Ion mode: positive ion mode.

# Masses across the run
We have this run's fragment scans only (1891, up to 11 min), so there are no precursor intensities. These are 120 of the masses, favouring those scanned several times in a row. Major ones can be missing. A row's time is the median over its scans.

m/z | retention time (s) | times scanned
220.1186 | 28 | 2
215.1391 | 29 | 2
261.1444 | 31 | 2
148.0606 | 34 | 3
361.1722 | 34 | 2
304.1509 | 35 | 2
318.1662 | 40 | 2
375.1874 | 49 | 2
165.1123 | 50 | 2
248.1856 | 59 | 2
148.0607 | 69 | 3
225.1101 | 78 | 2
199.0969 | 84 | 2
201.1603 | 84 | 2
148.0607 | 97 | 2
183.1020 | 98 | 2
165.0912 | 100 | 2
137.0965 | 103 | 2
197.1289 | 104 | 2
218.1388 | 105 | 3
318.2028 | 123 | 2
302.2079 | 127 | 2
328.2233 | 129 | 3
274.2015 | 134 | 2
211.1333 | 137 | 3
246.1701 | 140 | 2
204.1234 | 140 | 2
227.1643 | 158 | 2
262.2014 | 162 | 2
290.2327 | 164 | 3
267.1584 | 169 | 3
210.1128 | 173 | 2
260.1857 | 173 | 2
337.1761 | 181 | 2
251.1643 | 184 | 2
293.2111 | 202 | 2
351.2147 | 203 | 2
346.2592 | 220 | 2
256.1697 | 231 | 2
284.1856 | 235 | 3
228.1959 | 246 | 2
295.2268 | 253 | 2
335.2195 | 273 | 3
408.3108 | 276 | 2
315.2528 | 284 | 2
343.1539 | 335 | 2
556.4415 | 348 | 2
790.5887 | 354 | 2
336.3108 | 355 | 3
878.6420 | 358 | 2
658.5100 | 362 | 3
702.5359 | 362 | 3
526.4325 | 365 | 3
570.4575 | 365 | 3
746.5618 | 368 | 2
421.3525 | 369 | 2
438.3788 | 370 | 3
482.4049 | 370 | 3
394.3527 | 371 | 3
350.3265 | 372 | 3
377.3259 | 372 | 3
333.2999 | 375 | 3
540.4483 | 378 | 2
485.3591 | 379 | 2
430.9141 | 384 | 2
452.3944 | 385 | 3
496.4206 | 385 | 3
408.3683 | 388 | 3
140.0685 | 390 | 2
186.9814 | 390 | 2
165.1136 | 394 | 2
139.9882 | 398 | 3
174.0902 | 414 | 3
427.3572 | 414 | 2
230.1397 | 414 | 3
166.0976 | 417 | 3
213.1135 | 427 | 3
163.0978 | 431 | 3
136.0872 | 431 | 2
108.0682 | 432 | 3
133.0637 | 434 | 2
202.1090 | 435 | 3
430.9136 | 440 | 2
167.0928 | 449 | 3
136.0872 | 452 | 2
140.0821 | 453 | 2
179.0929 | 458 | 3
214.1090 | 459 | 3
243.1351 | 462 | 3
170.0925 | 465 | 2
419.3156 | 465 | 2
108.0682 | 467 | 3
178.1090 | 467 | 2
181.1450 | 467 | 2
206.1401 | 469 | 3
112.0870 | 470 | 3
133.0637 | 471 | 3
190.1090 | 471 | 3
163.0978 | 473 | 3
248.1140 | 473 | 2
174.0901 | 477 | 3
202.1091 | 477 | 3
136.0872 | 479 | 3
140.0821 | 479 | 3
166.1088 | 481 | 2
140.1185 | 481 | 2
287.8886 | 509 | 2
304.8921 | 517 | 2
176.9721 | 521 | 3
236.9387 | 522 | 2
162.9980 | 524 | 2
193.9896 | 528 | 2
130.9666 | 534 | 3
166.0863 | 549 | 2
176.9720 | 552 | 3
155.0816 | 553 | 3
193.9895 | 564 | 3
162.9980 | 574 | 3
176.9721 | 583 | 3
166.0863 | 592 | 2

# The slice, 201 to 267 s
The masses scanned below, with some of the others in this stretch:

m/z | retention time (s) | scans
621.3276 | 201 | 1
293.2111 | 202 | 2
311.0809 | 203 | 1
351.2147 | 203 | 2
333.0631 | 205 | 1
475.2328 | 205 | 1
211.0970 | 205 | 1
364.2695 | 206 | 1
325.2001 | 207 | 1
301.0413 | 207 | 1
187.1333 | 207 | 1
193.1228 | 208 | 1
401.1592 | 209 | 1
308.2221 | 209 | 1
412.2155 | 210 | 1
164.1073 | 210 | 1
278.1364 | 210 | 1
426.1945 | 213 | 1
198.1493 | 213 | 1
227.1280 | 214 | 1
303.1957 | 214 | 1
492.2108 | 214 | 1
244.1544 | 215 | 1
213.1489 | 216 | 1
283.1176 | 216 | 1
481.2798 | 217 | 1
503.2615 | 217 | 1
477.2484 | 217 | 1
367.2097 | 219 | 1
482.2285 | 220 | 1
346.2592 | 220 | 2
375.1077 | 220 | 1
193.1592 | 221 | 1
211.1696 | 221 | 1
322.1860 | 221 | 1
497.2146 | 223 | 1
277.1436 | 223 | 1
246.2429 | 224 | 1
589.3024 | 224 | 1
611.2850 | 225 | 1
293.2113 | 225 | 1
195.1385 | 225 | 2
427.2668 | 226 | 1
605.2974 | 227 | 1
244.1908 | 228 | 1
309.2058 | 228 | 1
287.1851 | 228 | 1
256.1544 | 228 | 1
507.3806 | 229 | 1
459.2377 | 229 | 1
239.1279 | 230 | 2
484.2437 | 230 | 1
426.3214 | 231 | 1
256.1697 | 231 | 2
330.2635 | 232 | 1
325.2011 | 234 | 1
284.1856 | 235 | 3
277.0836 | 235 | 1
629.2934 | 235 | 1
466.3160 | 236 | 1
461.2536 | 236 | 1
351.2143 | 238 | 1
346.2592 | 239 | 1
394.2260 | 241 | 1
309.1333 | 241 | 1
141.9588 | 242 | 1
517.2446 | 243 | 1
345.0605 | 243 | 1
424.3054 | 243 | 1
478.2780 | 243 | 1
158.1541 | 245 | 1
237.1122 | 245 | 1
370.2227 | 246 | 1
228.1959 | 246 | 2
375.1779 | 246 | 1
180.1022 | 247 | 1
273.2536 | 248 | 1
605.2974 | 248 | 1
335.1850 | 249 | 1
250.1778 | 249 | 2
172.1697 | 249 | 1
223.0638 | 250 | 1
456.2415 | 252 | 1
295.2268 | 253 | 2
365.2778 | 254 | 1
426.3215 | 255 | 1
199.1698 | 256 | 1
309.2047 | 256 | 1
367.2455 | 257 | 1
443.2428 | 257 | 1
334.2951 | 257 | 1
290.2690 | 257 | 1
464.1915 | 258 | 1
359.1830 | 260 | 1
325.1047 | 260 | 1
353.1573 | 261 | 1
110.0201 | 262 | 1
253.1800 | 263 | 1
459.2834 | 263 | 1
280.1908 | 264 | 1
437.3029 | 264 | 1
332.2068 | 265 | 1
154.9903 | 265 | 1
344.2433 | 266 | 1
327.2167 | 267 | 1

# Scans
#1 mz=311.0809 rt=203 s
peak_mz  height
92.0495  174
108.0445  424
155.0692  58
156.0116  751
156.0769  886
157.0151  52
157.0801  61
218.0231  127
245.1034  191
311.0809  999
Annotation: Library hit: Sulfadimethoxine; C12H14N4O4S; [M+H]+; COc1cc(NS(=O)(=O)c2ccc(N)cc2)nc(OC)n1. Alternative with the same formula: Sulfadoxine (COc1ncnc(NS(=O)(=O)c2ccc(N)cc2)c1OC). Compound class: Benzenoids / Benzene and substituted derivatives.
Peak formulas, by exact mass:
- 92.0495 C6H6N+
- 108.0445 C6H6NO+
- 156.0116 C6H6NO2S+ loss of C6H9N3O2
- 156.0769 C6H10N3O2+ loss of C6H5NO2S
- 218.0231 C6H8N3O4S+ loss of C6H7N
- 245.1034 C12H13N4O2+ loss of H2O2S
- 311.0809 precursor

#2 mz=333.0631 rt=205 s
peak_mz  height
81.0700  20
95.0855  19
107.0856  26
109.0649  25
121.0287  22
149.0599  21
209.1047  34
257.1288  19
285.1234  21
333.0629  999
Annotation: Elutes with scan 1, and the two masses fit one molecule, C12H14N4O4S, as [M+H]+ there and [M+Na]+ here. That would make the ion C12H14N4NaO4S+.
Peak formulas, by exact mass:
- 81.0700 C6H9+
- 95.0855 C7H11+
- 107.0856 C8H11+
- 109.0649 C7H9O+
- 121.0287 C7H5O2+
- 149.0599 C9H9O2+ loss of C3H5N4NaO2S
- 333.0629 precursor

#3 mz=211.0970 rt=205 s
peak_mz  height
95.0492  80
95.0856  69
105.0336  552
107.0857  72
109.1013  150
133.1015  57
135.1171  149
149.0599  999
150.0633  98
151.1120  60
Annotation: Tentatively 2-(2-Hydroxyethoxy)ethyl benzoate, O=C(OCCOCCO)c1ccccc1 (C11H14O4, [M+H]+). (p = 0.65). Likely class: Benzene and substituted derivatives.
Chance of each structure for C11H14O4 [M+H]+:
- 2-(2-Hydroxyethoxy)ethyl benzoate, O=C(OCCOCCO)c1ccccc1 (65%)
- something else (35%)
Peak formulas, by exact mass:
- 95.0492 C6H7O+ loss of C5H8O3
- 95.0856 C7H11+ loss of C4H4O4
- 105.0336 C7H5O+ loss of C4H10O3
- 107.0857 C8H11+ loss of C3H4O4
- 109.1013 C8H13+ loss of C3H2O4
- 133.1015 C10H13+ loss of CH2O4
- 149.0599 C9H9O2+ loss of C2H6O2

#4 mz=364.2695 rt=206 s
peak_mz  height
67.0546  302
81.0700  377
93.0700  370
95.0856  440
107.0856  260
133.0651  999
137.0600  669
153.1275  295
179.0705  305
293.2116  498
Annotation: Best ion formula, uncertain: C18H38NO6+. (p = 0.80).
Peak formulas, by exact mass:
- 67.0546 C5H7+
- 81.0700 C6H9+
- 93.0700 C7H9+
- 95.0856 C7H11+
- 107.0856 C8H11+
- 133.0651 C9H9O+
- 137.0600 C8H9O2+
- 153.1275 C10H17O+
- 179.0705 C10H11O3+
- 293.2116 C18H29O3+

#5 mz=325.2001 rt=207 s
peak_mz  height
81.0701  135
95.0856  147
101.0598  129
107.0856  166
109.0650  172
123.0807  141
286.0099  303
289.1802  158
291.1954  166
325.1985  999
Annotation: Losses from the precursor: 2 H2O to 289.1802. By mass alone: 123.0807 C8H11O+, 109.0650 C7H9O+, 107.0856 C8H11+, 101.0598 C5H9O2+, 95.0856 C7H11+, 81.0701 C6H9+.

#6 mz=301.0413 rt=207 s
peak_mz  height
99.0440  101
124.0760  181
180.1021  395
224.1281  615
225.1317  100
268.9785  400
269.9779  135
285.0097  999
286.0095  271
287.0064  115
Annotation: Likely siloxane background ion. (p = 0.95)

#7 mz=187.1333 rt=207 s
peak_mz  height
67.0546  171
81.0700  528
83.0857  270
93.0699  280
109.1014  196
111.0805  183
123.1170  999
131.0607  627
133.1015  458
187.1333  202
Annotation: Likely formula C10H18O3 ([M+H]+, ion C10H19O3+). (p = 0.79).
Chance of each structure for C10H18O3 [M+H]+:
- Epomediol, CC1(C)OC2(C)C(O)CC1CC2O (8%)
- Cyclobutyrol, CCC(C(=O)O)C1(O)CCCCC1 (3%)
- something else (89%)
Peak formulas, by exact mass:
- 67.0546 C5H7+ loss of C5H12O3
- 81.0700 C6H9+ loss of C4H10O3
- 83.0857 C6H11+ loss of C4H8O3
- 93.0699 C7H9+
- 109.1014 C8H13+ loss of C2H6O3
- 111.0805 C7H11O+ loss of C3H8O2
- 123.1170 C9H15+ loss of CH2O2 + H2O
- 133.1015 C10H13+ loss of 3 H2O
- 187.1333 precursor

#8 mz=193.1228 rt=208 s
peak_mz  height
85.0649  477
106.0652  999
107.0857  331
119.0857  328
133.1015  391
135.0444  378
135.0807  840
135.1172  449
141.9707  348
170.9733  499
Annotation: Losses from the precursor: C2H4O2 to 133.1015. By mass alone: 135.1172 C10H15+, 135.0807 C9H11O+, 133.1015 C10H13+, 119.0857 C9H11+, 107.0857 C8H11+, 85.0649 C5H9O+.

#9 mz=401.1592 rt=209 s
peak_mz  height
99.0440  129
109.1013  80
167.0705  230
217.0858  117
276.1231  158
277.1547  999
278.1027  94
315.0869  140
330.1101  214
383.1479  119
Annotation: Best ion formula, uncertain: C22H25O7+. Much of the strong signal is not assigned to this ion.

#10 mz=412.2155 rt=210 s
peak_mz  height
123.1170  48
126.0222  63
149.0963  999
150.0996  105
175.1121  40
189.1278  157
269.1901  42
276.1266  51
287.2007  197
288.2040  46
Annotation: Tentative formulas, best first: C21H34NO5S+, score 0.66. Under C21H34NO5S+: fragments: 287.2007 C19H27O2+, 276.1266 C12H22NO4S+, 269.1901 C19H25O+, 189.1278 C13H17O+, 149.0963 C10H13O+, 126.0222 C2H8NO3S+, 123.1170 C9H15+.

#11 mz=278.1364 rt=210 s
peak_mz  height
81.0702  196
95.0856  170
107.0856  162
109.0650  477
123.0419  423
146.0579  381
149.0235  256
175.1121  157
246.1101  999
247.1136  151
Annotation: Best ion formula, uncertain: C13H21NNaO4+. (p = 0.53).
Peak formulas, by exact mass:
- 81.0702 C6H9+ loss of C7H12NNaO4
- 95.0856 C7H11+ loss of C6H10NNaO4
- 107.0856 C8H11+ loss of C5H10NNaO4
- 109.0650 C7H9O+ loss of C6H12NNaO3
- 123.0419 C5H8NaO2+ loss of C8H13NO2
- 146.0579 C7H9NNaO+ loss of C6H12O3
- 149.0235 C8H5O3+
- 175.1121 C12H15O+
- 246.1101 C12H17NNaO3+ loss of CH4O

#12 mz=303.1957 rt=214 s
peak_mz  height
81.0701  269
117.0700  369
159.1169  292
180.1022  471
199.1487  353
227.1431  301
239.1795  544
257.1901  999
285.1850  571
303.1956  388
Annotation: Ion formula C19H27O3+; adduct and structure open. (p = 1.00).
Peak formulas, by exact mass:
- 81.0701 C6H9+
- 117.0700 C9H9+ loss of C10H18O3
- 159.1169 C12H15+ loss of C7H12O3
- 199.1487 C15H19+ loss of C4H8O3
- 227.1431 C16H19O+ loss of C3H8O2
- 239.1795 C18H23+ loss of CH2O2 + H2O
- 257.1901 C18H25O+ loss of CH2O2
- 285.1850 C19H25O2+ loss of H2O
- 303.1956 precursor

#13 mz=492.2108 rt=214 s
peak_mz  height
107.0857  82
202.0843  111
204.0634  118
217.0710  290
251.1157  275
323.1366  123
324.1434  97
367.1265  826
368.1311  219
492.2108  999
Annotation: By mass alone: 107.0857 C8H11+.

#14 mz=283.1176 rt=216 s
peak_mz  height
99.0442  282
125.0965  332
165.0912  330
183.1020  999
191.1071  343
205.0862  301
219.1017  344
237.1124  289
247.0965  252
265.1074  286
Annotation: Likely formula C14H18O6 ([M+H]+, ion C14H19O6+). (p = 0.93).
Chance of each structure for C14H18O6 [M+H]+:
- CC1CCC2C(=O)C(=O)OC3OC4(C)CCC1C32OO4 (38%)
- CC1C(=O)OC2OC3(C)CCC4CC(=O)CC1C42OO3 (3%)
- something else (59%)
Peak formulas, by exact mass:
- 99.0442 C5H7O2+ loss of C9H12O4
- 125.0965 C8H13O+ loss of C6H6O5
- 165.0912 C10H13O2+ loss of C4H6O4
- 183.1020 C10H15O3+ loss of C4H4O3
- 191.1071 C12H15O2+ loss of C2H4O4
- 205.0862 C12H13O3+ loss of C2H6O3
- 219.1017 C13H15O3+ loss of CH2O2 + H2O
- 237.1124 C13H17O4+ loss of CH2O2
- 247.0965 C14H15O4+ loss of 2 H2O
- 265.1074 C14H17O5+ loss of H2O

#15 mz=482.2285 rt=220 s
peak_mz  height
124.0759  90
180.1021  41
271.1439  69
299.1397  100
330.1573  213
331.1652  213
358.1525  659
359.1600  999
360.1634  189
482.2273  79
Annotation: Likely formula C26H31N3O6 ([M+H]+, ion C26H32N3O6+). (p = 0.78).
Peak formulas, by exact mass:
- 124.0759 C7H10NO+
- 180.1021 C10H14NO2+
- 271.1439 C16H19N2O2+
- 299.1397 C17H19N2O3+ loss of C9H13NO3
- 330.1573 C18H22N2O4+•
- 331.1652 C18H23N2O4+ loss of C8H9NO2
- 358.1525 C19H22N2O5+•
- 359.1600 C19H23N2O5+ loss of C7H9NO
- 482.2273 precursor

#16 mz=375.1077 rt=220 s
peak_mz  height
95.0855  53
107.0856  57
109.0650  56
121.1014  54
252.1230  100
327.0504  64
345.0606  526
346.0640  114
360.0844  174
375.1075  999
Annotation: Likely formula C19H18O8 ([M+H]+, ion C19H19O8+). (p = 0.99).
Chance of each structure for C19H18O8 [M+H]+:
- Calycopterin, COc1c(OC)c(O)c2c(=O)c(OC)c(-c3ccc(O)cc3)oc2c1OC (7%)
- skullcapflavone II, COc1cccc(O)c1-c1cc(=O)c2c(O)c(OC)c(OC)c(OC)c2o1 (5%)
- something else (88%)
Peak formulas, by exact mass:
- 95.0855 C7H11+
- 107.0856 C8H11+
- 109.0650 C7H9O+
- 121.1014 C9H13+
- 327.0504 C17H11O7+
- 345.0606 C17H13O8+ loss of C2H6
- 360.0844 C18H16O8+•
- 375.1075 precursor

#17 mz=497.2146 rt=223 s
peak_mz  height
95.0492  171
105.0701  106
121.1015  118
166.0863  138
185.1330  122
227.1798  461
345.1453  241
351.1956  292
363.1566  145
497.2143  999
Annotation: By mass alone: 121.1015 C9H13+, 105.0701 C8H9+, 95.0492 C6H7O+.

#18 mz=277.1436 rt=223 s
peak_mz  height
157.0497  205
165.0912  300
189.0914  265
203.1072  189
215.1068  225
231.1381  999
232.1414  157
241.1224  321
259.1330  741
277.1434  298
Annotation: Ion formula C16H21O4+; adduct and structure open. (p = 1.00).
Peak formulas, by exact mass:
- 157.0497 C7H9O4+ loss of C9H12
- 165.0912 C10H13O2+ loss of C6H8O2
- 189.0914 C12H13O2+ loss of C4H8O2
- 203.1072 C13H15O2+ loss of C3H6O2
- 215.1068 C14H15O2+ loss of C2H6O2
- 231.1381 C15H19O2+ loss of CH2O2
- 241.1224 C16H17O2+ loss of 2 H2O
- 259.1330 C16H19O3+ loss of H2O
- 277.1434 precursor

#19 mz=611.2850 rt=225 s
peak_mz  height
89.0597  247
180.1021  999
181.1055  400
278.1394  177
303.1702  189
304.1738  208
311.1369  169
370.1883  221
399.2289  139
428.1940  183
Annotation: Likely formula C33H40N4O6 ([M+Na]+, ion C33H40N4NaO6+). (p = 0.76). Likely class: Tetrapyrroles and derivatives.
Chance of each structure for C33H40N4O6 [M+Na]+:
- C=CC1=C(C)C(Cc2[nH]c(Cc3[nH]c(CC4NC(=O)C(C)=C4C=C)c(C)c3CCC(=O)O)c(CCC(=O)O)c2C)NC1=O (23%)
- something else (77%)
Peak formulas, by exact mass:
- 180.1021 C10H14NO2+
- 278.1394 C15H20NO4+
- 303.1702 C17H23N2O3+
- 304.1738 C12H27NNaO6+
- 311.1369 C16H20N2NaO3+
- 370.1883 C22H25N3NaO+
- 428.1940 C24H27N3NaO3+ loss of C9H13NO3

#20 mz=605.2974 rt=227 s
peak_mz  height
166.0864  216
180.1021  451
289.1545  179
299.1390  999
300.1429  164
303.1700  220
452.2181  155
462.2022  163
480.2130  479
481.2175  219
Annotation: Likely formula C33H40N4O7 ([M+H]+, ion C33H41N4O7+). (p = 0.94). Likely class: Tetrapyrroles and derivatives.
Peak formulas, by exact mass:
- 166.0864 C9H12NO2+
- 180.1021 C10H14NO2+
- 289.1545 C16H21N2O3+
- 299.1390 C17H19N2O3+
- 303.1700 C17H23N2O3+
- 452.2181 C25H30N3O5+ loss of C8H11NO2
- 462.2022 C26H28N3O5+ loss of C7H13NO2
- 480.2130 C26H30N3O6+ loss of C7H11NO

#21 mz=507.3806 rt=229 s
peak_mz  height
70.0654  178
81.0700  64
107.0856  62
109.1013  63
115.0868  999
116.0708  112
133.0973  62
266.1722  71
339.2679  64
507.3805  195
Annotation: Likely formula C29H50N2O5 ([M+H]+, ion C29H51N2O5+). (p = 0.90). Likely class: Steroids and steroid derivatives.
Chance of each structure for C29H50N2O5 [M+H]+:
- Ornithine-DCA, CC(CCC(=O)NC(CCCN)C(=O)O)C1CCC2C3CCC4CC(O)CCC4(C)C3CC(O)C12C (in silico) (9%)
- CC(CCC(=O)NCCCC(N)C(=O)O)C1CCC2C3C(O)CC4CC(O)CCC4(C)C3CCC12C (in silico) (3%)
- CC(CCC(=O)NCCCC(N)C(=O)O)C1CCC2C3CC(O)C4CC(O)CCC4(C)C3CCC12C (in silico) (3%)
- something else (85%)
Peak formulas, by exact mass:
- 70.0654 C4H8N+
- 81.0700 C6H9+
- 107.0856 C8H11+
- 109.1013 C8H13+
- 115.0868 C5H11N2O+
- 116.0708 C5H10NO2+
- 133.0973 C5H13N2O2+
- 507.3805 precursor

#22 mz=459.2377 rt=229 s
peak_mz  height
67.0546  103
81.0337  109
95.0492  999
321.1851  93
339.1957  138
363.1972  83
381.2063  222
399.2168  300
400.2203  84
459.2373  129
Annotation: Ion formula C26H35O7+; adduct and structure open. (p = 1.00).
Peak formulas, by exact mass:
- 67.0546 C5H7+
- 81.0337 C5H5O+
- 95.0492 C6H7O+
- 321.1851 C22H25O2+ loss of C4H10O5
- 339.1957 C22H27O3+ loss of C4H8O4
- 363.1972 C24H27O3+
- 381.2063 C24H29O4+ loss of C2H6O3
- 399.2168 C24H31O5+ loss of C2H4O2
- 459.2373 precursor

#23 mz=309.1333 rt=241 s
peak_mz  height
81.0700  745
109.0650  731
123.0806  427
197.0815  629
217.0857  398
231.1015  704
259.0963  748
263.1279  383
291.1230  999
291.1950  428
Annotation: Likely formula C16H20O6 ([M+H]+, ion C16H21O6+). (p = 0.90).
Chance of each structure for C16H20O6 [M+H]+:
- COC1=C(OC)C(=O)C(CC=C(C)CCC(=O)O)=C(C)C1=O (7%)
- COC(=O)C(O)c1c2c(c(OC)c3c1OC(C)C3)OC(C)C2 (3%)
- COc1c(O)c(C)c(C=CC2(C)CCC(=O)O2)c(O)c1OC (3%)
- something else (87%)
Peak formulas, by exact mass:
- 81.0700 C6H9+
- 109.0650 C7H9O+
- 123.0806 C8H11O+ loss of C8H10O5
- 197.0815 C10H13O4+ loss of C6H8O2
- 217.0857 C13H13O3+ loss of C3H8O3
- 231.1015 C14H15O3+ loss of C2H6O3
- 259.0963 C15H15O4+
- 263.1279 C15H19O4+ loss of CH2O2
- 291.1230 C16H19O5+ loss of H2O

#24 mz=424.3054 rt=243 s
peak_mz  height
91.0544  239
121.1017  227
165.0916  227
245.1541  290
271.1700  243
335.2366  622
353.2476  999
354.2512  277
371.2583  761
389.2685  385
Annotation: Likely formula C24H38O5 ([M+NH4]+, ion C24H42NO5+). (p = 0.96). Likely class: Steroids and steroid derivatives.
Chance of each structure for C24H38O5 [M+NH4]+:
- 3-alpha-7-beta-12-keto, CC(CCC(=O)O)C1CCC2C3C(O)CC4CC(O)CCC4(C)C3CC(=O)C12C (36%)
- 7-Ketodeoxycholic acid, CC(CCC(=O)O)C1CCC2C3C(=O)CC4CC(O)CCC4(C)C3CC(O)C12C (10%)
- CC(CCC(=O)O)C1CCC2C3C(=CC(O)C12C)C1(C)CCC(O)CC1CC3O (6%)
- something else (48%)
Peak formulas, by exact mass:
- 91.0544 C7H7+
- 121.1017 C9H13+
- 165.0916 C10H13O2+
- 335.2366 C24H31O+
- 353.2476 C24H33O2+
- 371.2583 C24H35O3+ loss of 2 H2O + NH3
- 389.2685 C24H37O4+ loss of H2O + NH3

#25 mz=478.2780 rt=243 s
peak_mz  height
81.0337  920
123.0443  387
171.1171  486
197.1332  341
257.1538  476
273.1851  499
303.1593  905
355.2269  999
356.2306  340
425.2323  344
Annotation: Likely formula C26H36O7 ([M+NH4]+, ion C26H40NO7+). (p = 0.92).
Peak formulas, by exact mass:
- 81.0337 C5H5O+
- 123.0443 C7H7O2+
- 171.1171 C13H15+
- 197.1332 C15H17+
- 257.1538 C17H21O2+
- 273.1851 C18H25O2+
- 303.1593 C18H23O4+ loss of C8H17NO3
- 355.2269 C23H31O3+ loss of C3H9NO4
- 425.2323 C26H33O5+ loss of 2 H2O + NH3

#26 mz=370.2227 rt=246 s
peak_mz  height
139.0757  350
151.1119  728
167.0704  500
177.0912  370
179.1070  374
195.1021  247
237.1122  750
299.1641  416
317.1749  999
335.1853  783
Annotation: Likely formula C19H28O6 ([M+NH4]+, ion C19H32NO6+). (p = 0.98).
Peak formulas, by exact mass:
- 139.0757 C8H11O2+
- 151.1119 C10H15O+
- 167.0704 C9H11O3+
- 177.0912 C11H13O2+ loss of C8H19NO4
- 179.1070 C11H15O2+ loss of C8H17NO4
- 195.1021 C11H15O3+ loss of C8H17NO3
- 237.1122 C13H17O4+ loss of C6H15NO2
- 299.1641 C19H23O3+
- 317.1749 C19H25O4+ loss of 2 H2O + NH3
- 335.1853 C19H27O5+ loss of H2O + NH3

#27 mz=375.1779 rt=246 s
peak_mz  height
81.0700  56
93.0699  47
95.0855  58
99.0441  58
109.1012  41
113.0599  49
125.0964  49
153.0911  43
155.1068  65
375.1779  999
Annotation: Comes out with scan 26, and the two masses fit one molecule, C19H28O6, as [M+NH4]+ there and [M+Na]+ here. So this ion is probably C19H28NaO6+.
Peak formulas, by exact mass:
- 81.0700 C6H9+
- 93.0699 C7H9+
- 95.0855 C7H11+
- 99.0441 C5H7O2+
- 109.1012 C8H13+
- 113.0599 C6H9O2+
- 125.0964 C8H13O+
- 153.0911 C9H13O2+
- 155.1068 C9H15O2+
- 375.1779 precursor

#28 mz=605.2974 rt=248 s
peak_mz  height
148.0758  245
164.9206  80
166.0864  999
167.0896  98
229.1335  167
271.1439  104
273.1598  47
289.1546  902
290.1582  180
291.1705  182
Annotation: Ion formula C33H41N4O7+; adduct and structure open. (p = 0.92). Likely class: Tetrapyrroles and derivatives.
Peak formulas, by exact mass:
- 148.0758 C9H10NO+
- 166.0864 C9H12NO2+
- 229.1335 C14H17N2O+
- 271.1439 C16H19N2O2+
- 273.1598 C16H21N2O2+
- 289.1546 C16H21N2O3+
- 291.1705 C16H23N2O3+

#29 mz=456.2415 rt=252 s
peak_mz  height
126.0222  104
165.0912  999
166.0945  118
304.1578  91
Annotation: Best ion formula, uncertain: C23H38NO6S+. (p = 0.74).
Peak formulas, by exact mass:
- 126.0222 C2H8NO3S+
- 165.0912 C10H13O2+
- 304.1578 C14H26NO4S+ loss of C9H12O2

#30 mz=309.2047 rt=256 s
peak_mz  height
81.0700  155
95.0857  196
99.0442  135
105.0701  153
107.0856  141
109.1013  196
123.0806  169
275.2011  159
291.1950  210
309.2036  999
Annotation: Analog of FA 18:4;O; mass difference +15.9949, +O. Likely C18H28O4, observed as [M+H]+. The formula is firmer than the structure.
Peak formulas, by exact mass:
- 81.0700 C6H9+
- 95.0857 C7H11+
- 99.0442 C5H7O2+
- 105.0701 C8H9+
- 107.0856 C8H11+
- 109.1013 C8H13+
- 123.0806 C8H11O+ loss of C10H18O3
- 291.1950 C18H27O3+ loss of H2O
- 309.2036 precursor

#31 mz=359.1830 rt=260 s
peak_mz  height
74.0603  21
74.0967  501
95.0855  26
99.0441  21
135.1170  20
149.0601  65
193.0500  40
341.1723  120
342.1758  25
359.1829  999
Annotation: Best ion formula, uncertain: C19H28NaO5+. A better scan would help confirm this.

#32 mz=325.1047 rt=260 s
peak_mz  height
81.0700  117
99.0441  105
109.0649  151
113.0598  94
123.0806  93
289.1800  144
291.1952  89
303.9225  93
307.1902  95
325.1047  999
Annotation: Best ion formula, uncertain: C17H18NaO5+. (p = 0.53).
Peak formulas, by exact mass:
- 81.0700 C6H9+
- 99.0441 C5H7O2+
- 109.0649 C7H9O+
- 113.0598 C6H9O2+
- 123.0806 C8H11O+
- 325.1047 precursor

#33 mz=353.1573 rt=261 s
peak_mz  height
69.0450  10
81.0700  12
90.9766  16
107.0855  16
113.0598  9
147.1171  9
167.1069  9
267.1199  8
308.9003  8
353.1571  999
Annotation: Best ion formula, uncertain: C16H26NaO7+. (p = 0.64).
Peak formulas, by exact mass:
- 81.0700 C6H9+
- 107.0855 C8H11+
- 113.0598 C6H9O2+
- 147.1171 C11H15+
- 167.1069 C10H15O2+ loss of C6H11NaO5
- 267.1199 C12H20NaO5+ loss of C4H6O2
- 353.1571 precursor

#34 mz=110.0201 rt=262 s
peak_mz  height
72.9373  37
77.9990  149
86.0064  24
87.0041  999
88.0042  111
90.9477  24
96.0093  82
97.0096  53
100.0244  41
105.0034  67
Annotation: Likely inorganic or metal-containing ion. (p = 0.91)

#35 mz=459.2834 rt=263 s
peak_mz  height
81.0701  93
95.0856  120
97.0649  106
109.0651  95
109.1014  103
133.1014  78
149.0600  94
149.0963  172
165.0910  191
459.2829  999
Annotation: Best ion formula, uncertain: C24H40N2NaO5+. This ion alone may not settle the call. (p = 0.76).
Peak formulas, by exact mass:
- 81.0701 C6H9+
- 95.0856 C7H11+
- 97.0649 C6H9O+
- 109.0651 C7H9O+
- 109.1014 C8H13+
- 133.1014 C10H13+
- 149.0600 C9H9O2+
- 149.0963 C10H13O+
- 165.0910 C10H13O2+
- 459.2829 precursor

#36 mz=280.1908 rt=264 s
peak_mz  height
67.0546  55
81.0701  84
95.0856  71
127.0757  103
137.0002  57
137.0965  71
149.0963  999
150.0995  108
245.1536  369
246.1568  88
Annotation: Likely formula C16H22O3 ([M+NH4]+, ion C16H26NO3+). (p = 0.99).
Chance of each structure for C16H22O3 [M+NH4]+:
- CC(=CCc1c(O)cc(C)c(C)c1C)CCC(=O)O (9%)
- Cc1cc(C)c2c(c1C)OC(C)(CCC(=O)O)CC2 (in silico) (7%)
- something else (84%)
Peak formulas, by exact mass:
- 67.0546 C5H7+
- 81.0701 C6H9+ loss of C10H17NO3
- 95.0856 C7H11+ loss of C9H15NO3
- 127.0757 C7H11O2+ loss of C9H15NO
- 137.0965 C9H13O+ loss of C7H13NO2
- 149.0963 C10H13O+ loss of C6H13NO2
- 245.1536 C16H21O2+ loss of H2O + NH3

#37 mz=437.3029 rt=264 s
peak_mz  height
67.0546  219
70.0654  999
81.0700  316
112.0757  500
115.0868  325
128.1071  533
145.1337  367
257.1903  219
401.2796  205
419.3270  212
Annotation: Best ion formula, uncertain: C24H41N2O5+. (p = 0.77).
Peak formulas, by exact mass:
- 67.0546 C5H7+
- 70.0654 C4H8N+
- 81.0700 C6H9+
- 112.0757 C6H10NO+
- 115.0868 C5H11N2O+
- 128.1071 C7H14NO+
- 145.1337 C7H17N2O+
- 257.1903 C18H25O+ loss of C6H16N2O4
- 401.2796 C24H37N2O3+ loss of 2 H2O

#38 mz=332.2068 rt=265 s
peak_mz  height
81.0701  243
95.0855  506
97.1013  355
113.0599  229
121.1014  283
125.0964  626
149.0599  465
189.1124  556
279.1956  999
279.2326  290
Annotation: By mass alone: 125.0964 C8H13O+, 121.1014 C9H13+, 113.0599 C6H9O2+, 97.1013 C7H13+, 95.0855 C7H11+, 81.0701 C6H9+.

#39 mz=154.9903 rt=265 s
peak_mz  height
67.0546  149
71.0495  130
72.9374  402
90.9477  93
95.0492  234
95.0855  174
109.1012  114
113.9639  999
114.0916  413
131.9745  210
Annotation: Probably not a sample metabolite as such: iron adduct ion, FeC4H7N2O+. (p = 0.96)

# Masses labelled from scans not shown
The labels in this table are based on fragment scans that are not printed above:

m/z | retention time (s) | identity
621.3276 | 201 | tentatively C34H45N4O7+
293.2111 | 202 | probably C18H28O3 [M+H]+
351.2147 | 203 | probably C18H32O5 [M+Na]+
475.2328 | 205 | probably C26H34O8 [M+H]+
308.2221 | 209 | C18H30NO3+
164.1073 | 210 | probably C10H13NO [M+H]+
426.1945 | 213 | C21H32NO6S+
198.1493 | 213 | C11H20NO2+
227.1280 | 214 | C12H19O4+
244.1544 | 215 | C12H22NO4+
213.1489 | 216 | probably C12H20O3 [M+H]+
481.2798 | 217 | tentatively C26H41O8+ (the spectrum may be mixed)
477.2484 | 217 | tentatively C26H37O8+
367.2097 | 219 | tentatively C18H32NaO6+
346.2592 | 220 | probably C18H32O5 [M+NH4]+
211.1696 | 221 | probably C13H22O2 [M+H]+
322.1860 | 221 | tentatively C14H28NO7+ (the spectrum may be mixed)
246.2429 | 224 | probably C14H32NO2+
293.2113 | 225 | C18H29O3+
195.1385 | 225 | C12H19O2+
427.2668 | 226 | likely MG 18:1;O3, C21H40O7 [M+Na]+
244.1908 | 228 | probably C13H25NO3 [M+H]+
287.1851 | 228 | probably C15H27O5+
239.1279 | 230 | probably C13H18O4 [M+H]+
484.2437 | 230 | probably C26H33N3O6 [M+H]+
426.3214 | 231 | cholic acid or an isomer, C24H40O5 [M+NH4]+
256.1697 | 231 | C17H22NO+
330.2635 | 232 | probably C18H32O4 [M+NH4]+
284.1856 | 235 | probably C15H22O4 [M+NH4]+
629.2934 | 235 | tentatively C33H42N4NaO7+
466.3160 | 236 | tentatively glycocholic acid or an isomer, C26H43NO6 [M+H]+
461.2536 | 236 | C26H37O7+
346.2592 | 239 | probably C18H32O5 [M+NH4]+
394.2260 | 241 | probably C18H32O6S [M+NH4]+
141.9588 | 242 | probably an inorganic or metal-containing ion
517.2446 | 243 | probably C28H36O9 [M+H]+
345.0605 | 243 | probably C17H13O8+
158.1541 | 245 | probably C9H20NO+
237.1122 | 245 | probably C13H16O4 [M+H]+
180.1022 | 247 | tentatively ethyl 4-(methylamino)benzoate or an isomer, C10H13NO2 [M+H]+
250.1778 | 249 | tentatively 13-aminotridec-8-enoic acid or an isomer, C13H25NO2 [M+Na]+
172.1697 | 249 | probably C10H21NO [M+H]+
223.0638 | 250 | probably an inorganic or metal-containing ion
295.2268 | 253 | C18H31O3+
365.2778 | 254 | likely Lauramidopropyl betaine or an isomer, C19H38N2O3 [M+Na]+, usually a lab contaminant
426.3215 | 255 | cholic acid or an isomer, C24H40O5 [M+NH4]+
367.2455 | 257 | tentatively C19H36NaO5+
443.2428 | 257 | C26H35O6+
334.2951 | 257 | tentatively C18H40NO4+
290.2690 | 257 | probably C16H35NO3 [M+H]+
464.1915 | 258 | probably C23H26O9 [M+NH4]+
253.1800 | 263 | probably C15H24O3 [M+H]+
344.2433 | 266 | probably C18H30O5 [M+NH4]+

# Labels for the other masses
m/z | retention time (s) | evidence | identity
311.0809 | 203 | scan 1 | putatively Sulfadimethoxine or an isomer, C12H14N4O4S [M+H]+, often an added standard
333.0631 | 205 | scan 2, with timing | probably [M+Na]+ of the molecule that gives 311.0809 (putatively Sulfadimethoxine or an isomer), often an added standard
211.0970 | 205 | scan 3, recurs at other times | tentatively 2-(2-Hydroxyethoxy)ethyl benzoate, C11H14O4 [M+H]+, usually a lab contaminant (perhaps background, or a peak's tail)
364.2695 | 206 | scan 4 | tentatively C18H38NO6+
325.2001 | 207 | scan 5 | unassigned
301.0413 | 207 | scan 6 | probably a siloxane background ion
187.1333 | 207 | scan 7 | probably C10H18O3 [M+H]+
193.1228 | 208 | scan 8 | unassigned
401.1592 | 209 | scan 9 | tentatively C22H25O7+ (the spectrum may be mixed)
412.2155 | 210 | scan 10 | unassigned
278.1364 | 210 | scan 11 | tentatively C13H21NNaO4+
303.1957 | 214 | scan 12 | C19H27O3+
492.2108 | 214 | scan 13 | unassigned
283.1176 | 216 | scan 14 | probably C14H18O6 [M+H]+
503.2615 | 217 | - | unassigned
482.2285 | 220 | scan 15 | probably C26H31N3O6 [M+H]+
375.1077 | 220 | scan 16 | probably C19H18O8 [M+H]+
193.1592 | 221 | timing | probably [M+H-H2O]+ of the molecule that gives 211.1696 (C13H22O2)
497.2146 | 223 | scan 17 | unassigned
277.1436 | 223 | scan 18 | C16H21O4+
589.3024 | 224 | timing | probably [M+H]+ of the molecule that gives 611.2850 (C33H40N4O6)
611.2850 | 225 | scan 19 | probably C33H40N4O6 [M+Na]+
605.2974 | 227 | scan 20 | probably C33H40N4O7 [M+H]+
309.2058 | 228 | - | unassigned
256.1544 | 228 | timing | probably [M+NH4]+ of the molecule that gives 239.1279 (C13H18O4)
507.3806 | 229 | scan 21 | probably C29H50N2O5 [M+H]+
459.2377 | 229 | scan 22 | C26H35O7+
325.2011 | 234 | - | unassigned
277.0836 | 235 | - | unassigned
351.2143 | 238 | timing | probably [M+Na]+ of the molecule that gives 346.2592 (C18H32O5)
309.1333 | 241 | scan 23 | probably C16H20O6 [M+H]+
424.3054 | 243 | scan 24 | probably C24H38O5 [M+NH4]+
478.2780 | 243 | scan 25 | probably C26H36O7 [M+NH4]+
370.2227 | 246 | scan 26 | probably C19H28O6 [M+NH4]+
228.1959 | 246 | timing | probably [M+H]+ of the molecule that gives 250.1778 (tentatively 13-aminotridec-8-enoic acid or an isomer)
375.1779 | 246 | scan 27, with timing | probably [M+Na]+ of the molecule that gives 370.2227 (C19H28O6)
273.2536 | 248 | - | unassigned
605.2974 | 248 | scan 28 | C33H41N4O7+
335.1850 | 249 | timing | probably [M+H-H2O]+ of the molecule that gives 370.2227 (C19H28O6)
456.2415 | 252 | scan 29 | tentatively C23H38NO6S+
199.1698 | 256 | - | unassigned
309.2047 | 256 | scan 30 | probably C18H28O4 [M+H]+
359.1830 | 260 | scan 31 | tentatively C19H28NaO5+
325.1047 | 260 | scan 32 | tentatively C17H18NaO5+
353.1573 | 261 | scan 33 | tentatively C16H26NaO7+
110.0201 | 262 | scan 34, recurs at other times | probably an inorganic or metal-containing ion (perhaps background, or a peak's tail)
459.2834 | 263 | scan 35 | tentatively C24H40N2NaO5+
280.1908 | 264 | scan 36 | probably C16H22O3 [M+NH4]+
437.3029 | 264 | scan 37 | tentatively C24H41N2O5+
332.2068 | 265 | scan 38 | unassigned
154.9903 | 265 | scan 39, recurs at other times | probably an iron adduct ion (perhaps background, or a peak's tail)
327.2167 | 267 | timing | probably [M+H]+ of the molecule that gives 344.2433 (C18H30O5)

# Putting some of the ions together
- At 203 s, 2 masses probably come from one molecule, putatively Sulfadimethoxine or an isomer (C12H14N4O4S), often an added standard: 311.0809 [M+H]+ and 333.0631 [M+Na]+.
- At 221 s, 2 masses probably come from one molecule, C13H22O2: 211.1696 [M+H]+ and 193.1592 [M+H-H2O]+.
- At 225 s, 2 masses probably come from one molecule, C33H40N4O6: 611.2850 [M+Na]+ and 589.3024 [M+H]+.
- At 230 s, 2 masses probably come from one molecule, C13H18O4: 239.1279 [M+H]+ and 256.1544 [M+NH4]+.
- At 239 s, 2 masses probably come from one molecule, C18H32O5: 346.2592 [M+NH4]+ and 351.2143 [M+Na]+.
- At 246 s, 3 masses probably come from one molecule, C19H28O6: 370.2227 [M+NH4]+, 375.1779 [M+Na]+ and 335.1850 [M+H-H2O]+.
- At 249 s, 2 masses probably come from one molecule, tentatively 13-aminotridec-8-enoic acid or an isomer (C13H25NO2): 250.1778 [M+Na]+ and 228.1959 [M+H]+.
- At 266 s, 2 masses probably come from one molecule, C18H30O5: 344.2433 [M+NH4]+ and 327.2167 [M+H]+.